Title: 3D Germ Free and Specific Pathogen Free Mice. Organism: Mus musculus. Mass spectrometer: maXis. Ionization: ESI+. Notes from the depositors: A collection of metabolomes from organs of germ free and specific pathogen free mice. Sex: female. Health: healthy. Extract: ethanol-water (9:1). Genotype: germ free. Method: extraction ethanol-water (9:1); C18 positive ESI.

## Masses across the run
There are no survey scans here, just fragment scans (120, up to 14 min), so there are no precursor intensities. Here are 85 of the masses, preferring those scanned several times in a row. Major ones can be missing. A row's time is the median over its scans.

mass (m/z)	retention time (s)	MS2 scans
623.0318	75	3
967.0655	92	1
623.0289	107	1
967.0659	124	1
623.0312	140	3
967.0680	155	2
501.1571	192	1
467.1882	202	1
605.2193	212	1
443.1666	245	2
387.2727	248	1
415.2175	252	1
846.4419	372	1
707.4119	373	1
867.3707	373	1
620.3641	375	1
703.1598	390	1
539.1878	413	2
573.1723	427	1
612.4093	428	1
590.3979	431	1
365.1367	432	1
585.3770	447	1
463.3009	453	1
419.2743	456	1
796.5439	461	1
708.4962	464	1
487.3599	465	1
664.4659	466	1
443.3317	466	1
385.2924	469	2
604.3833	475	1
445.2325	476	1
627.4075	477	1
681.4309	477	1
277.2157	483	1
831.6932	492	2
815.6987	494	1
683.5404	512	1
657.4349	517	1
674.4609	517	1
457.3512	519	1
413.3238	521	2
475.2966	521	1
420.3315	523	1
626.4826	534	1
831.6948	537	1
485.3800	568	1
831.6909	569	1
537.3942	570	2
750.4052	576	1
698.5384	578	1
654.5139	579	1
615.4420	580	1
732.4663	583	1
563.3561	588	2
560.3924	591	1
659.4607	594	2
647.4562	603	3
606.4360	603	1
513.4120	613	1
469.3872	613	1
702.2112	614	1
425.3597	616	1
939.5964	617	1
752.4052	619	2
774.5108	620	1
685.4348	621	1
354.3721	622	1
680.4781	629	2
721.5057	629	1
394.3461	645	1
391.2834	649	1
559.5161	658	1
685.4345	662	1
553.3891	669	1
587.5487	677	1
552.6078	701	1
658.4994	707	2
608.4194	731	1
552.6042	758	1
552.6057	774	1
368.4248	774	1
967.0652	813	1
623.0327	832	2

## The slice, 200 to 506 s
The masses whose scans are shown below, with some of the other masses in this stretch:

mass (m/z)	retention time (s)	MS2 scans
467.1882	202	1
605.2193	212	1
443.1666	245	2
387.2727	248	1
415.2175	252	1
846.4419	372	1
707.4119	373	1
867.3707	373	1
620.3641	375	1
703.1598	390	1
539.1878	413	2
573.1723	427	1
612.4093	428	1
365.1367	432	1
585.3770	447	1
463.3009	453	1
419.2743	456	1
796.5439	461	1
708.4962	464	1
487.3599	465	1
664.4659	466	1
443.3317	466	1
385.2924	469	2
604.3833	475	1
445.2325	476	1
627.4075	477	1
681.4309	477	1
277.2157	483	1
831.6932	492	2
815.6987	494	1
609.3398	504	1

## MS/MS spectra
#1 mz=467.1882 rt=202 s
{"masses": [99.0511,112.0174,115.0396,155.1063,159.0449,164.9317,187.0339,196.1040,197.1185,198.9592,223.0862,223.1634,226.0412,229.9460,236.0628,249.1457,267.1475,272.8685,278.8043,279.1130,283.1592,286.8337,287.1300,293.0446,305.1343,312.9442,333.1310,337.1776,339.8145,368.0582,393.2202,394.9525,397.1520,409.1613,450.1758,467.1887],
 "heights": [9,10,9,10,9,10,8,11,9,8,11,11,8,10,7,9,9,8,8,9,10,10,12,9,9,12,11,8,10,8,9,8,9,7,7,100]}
The ion is C21H32NaO10+. Another ion of the same compound would help confirm this.

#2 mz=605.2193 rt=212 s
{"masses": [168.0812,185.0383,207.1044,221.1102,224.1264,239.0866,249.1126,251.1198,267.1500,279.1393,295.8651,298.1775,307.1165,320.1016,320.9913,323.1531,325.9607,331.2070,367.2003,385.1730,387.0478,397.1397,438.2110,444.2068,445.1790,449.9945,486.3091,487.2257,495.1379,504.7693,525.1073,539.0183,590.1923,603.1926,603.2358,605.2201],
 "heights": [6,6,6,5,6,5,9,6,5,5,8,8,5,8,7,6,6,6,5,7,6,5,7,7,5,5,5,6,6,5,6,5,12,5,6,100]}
The ion is C28H38NaO13+. Another ion of the same compound would help confirm this.

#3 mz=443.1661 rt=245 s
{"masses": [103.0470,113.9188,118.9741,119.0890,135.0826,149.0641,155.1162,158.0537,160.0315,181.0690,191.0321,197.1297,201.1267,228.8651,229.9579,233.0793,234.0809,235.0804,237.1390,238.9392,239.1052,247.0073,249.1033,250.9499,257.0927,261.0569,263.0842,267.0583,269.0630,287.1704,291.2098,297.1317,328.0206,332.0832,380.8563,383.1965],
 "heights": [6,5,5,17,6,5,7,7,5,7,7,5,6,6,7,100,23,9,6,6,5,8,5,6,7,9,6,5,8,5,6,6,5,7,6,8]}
Best ion formula, uncertain: C22H28NaO8+.
Peak assignments:
118.9741 C4NaO3+
191.0321 C8H8NaO4+
201.1267 C14H17O+
233.0793 C11H14NaO4+
235.0804 C9H15O7+
261.0569 C8H14NaO8+
269.0630 C10H14NaO7+

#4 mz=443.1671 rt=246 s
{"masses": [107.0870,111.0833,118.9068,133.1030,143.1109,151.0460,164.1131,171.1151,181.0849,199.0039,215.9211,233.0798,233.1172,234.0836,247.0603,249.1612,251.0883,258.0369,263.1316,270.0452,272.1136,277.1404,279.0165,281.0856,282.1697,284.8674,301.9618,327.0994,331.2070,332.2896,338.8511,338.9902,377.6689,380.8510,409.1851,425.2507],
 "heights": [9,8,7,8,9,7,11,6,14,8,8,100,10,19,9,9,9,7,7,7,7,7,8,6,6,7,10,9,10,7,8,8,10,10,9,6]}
The ion is C22H28NaO8+.
Peak assignments:
181.0849 C10H13O3+
233.1172 C14H17O3+
247.0603 C13H11O5+
251.0883 C11H16NaO5+
277.1404 C14H22NaO4+

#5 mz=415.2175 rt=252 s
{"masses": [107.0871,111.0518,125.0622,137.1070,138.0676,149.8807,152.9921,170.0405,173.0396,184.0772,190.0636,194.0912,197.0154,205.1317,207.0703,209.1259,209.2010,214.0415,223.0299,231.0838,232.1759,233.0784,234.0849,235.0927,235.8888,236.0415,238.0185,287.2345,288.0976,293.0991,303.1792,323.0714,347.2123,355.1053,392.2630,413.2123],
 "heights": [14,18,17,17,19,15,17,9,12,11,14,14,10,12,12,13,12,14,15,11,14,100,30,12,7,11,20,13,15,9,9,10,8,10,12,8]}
Small ions: 137.1070 C8H13N2+.

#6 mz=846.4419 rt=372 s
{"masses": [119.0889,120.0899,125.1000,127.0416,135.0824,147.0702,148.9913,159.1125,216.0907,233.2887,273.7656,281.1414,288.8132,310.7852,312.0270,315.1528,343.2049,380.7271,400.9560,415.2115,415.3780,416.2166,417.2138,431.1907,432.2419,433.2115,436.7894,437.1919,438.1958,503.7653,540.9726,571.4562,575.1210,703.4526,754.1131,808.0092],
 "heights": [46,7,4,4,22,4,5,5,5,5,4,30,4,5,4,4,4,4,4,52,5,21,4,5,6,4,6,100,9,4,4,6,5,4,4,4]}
Best ion formula, uncertain: C48H64NO12+. Another ion of the same compound would help confirm this.
Peak assignments:
281.1414 C18H19NO2+•
343.2049 C25H27O+
415.2115 C24H31O6+
415.3780 C25H51O4+
431.1907 C20H31O10+
432.2419 C17H38NO11+
437.1919 C33H25O+

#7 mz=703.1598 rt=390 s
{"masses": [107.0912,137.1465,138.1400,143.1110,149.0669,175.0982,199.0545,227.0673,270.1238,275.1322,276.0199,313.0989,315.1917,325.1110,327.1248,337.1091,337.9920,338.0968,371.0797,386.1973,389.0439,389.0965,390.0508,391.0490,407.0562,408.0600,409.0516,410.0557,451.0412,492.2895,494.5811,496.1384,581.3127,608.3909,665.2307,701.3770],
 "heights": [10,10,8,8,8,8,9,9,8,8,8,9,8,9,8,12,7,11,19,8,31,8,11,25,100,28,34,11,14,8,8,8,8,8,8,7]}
Formula only (level 4): ion C28H32FN2O18+; adduct uncertain.
Peak assignments:
276.0199 C5H10NO12+
327.1248 C16H20FO6+
451.0412 C18H12FN2O11+
496.1384 C26H23FNO8+

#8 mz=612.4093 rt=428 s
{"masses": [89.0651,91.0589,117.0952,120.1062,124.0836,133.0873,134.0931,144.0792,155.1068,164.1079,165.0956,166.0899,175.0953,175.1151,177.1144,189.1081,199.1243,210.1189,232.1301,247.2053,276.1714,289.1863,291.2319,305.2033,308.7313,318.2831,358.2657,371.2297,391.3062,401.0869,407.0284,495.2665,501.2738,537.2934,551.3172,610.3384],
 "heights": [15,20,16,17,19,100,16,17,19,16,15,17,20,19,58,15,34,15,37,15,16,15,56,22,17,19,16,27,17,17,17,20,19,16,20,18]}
Small ions: 164.1079 C10H14NO+, 155.1068 C9H15O2+.

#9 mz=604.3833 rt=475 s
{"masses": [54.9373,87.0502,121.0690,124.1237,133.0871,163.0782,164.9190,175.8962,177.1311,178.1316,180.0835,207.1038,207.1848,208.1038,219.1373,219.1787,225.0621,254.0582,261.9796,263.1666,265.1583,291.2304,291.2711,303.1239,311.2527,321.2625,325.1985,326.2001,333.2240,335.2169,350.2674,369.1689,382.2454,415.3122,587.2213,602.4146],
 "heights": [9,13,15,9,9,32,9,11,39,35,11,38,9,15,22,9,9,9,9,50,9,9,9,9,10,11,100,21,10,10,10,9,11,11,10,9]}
Best ion formula, uncertain: C34H54NO8+. This scan alone may not settle the call.

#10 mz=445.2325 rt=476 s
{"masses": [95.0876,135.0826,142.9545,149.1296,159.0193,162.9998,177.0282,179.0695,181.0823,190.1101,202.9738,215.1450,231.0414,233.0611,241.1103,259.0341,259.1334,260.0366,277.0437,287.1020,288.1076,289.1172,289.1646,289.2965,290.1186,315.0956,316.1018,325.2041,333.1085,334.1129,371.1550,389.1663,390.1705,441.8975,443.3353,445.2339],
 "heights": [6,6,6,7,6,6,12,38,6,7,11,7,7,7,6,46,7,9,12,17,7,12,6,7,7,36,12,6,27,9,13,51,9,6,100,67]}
Best ion formula, uncertain: C20H39NaO7P+.
Peak assignments:
177.0282 C4H11NaO4P+
179.0695 C10H11O3+
259.0341 C8H13NaO6P+
277.0437 C8H15NaO7P+
287.1020 C11H21NaO5P+
289.1172 C11H23NaO5P+
315.0956 C12H21NaO6P+
333.1085 C12H23NaO7P+
445.2339 C20H39NaO7P+ precursor
Candidates for C20H39O7P [M+Na]+, with the chance of each:
dibutyl 2-dibutoxyphosphorylbutanedioate, CCCCOC(=O)CC(C(=O)OCCCC)P(=O)(OCCCC)OCCCC (0.38)
something else (0.62)

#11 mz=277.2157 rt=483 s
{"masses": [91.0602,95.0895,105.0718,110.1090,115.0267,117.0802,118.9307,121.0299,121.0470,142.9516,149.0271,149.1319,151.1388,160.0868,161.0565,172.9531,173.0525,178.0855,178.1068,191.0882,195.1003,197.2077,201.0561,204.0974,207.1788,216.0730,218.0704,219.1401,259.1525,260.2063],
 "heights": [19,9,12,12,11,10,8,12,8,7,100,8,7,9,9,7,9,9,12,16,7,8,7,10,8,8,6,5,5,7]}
Best ion formula, uncertain: C18H29O2+. Some main peaks are unassigned, so the spectrum may be mixed.

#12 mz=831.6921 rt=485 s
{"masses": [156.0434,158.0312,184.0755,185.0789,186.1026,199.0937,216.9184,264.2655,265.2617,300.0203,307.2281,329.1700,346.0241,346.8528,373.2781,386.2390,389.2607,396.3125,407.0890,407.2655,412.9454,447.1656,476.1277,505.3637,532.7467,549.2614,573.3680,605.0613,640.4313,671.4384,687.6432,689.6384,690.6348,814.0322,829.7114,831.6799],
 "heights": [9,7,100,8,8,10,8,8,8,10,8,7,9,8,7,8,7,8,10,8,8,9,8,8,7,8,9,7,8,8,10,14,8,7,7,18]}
Best ion formula, uncertain: C47H96N2O7P+.
Peak assignments:
156.0434 C10H6NO+
184.0755 C12H10NO+
396.3125 C23H42NO4+
407.2655 C19H40N2O5P+
505.3637 C27H54O6P+

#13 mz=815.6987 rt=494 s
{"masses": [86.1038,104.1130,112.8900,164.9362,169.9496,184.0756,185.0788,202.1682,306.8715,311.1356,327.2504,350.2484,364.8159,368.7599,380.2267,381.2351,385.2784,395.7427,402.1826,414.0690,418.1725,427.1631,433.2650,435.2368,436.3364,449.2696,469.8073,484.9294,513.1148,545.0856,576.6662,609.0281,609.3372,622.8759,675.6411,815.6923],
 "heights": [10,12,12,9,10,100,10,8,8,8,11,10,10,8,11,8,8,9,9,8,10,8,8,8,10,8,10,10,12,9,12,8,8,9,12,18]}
Probably SM 42:1;O2, C47H95N2O6P, as [M+H]+.
Peak assignments:
184.0756 C12H10NO+
311.1356 C11H24N2O6P+
350.2484 C24H32NO+
815.6923 C47H96N2O6P+ precursor

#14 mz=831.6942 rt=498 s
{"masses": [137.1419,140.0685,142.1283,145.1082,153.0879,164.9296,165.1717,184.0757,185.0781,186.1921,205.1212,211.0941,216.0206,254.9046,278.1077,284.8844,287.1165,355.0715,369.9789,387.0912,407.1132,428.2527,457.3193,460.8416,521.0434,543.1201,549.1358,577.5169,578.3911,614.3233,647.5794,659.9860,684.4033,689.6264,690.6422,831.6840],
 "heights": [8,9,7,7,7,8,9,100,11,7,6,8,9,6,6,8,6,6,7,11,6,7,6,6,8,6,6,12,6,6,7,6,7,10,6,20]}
Probably SM 42:1;O3, C47H95N2O7P, as [M+H]+.
Peak assignments:
153.0879 C4H13N2O4+
184.0757 C12H10NO+
205.1212 C13H17O2+
690.6422 C44H84NO4+

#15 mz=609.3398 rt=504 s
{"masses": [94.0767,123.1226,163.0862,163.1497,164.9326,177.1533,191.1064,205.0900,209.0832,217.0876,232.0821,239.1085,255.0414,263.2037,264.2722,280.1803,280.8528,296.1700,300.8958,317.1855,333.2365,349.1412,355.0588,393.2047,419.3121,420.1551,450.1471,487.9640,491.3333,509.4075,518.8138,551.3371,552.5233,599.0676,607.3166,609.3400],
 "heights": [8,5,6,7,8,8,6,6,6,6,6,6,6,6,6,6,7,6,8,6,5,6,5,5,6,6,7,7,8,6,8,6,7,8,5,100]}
Best ion formula, uncertain: C34H50NaO8+. Another ion of the same compound would help confirm this.

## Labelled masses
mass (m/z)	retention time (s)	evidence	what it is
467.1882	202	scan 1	probably C21H32NaO10+
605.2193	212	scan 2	probably C28H38NaO13+
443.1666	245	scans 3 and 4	tentatively C22H28NaO8+
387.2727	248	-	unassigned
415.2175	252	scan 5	unassigned
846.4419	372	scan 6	tentatively C48H64NO12+
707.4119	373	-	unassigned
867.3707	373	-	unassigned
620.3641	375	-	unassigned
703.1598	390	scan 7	C28H32FN2O18+
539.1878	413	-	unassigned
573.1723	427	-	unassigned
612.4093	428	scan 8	unassigned
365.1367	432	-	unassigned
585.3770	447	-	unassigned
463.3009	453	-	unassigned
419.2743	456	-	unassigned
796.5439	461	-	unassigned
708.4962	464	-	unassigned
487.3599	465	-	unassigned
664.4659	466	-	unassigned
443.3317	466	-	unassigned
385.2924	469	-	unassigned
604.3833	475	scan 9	tentatively C34H54NO8+
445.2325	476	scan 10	tentatively C20H39NaO7P+
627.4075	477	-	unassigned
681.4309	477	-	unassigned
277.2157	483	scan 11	tentatively C18H29O2+ (the spectrum may be mixed)
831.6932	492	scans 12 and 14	likely SM 42:1;O3, C47H95N2O7P [M+H]+
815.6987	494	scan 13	likely SM 42:1;O2, C47H95N2O6P [M+H]+
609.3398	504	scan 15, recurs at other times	tentatively C34H50NaO8+ (perhaps background, or a peak's tail)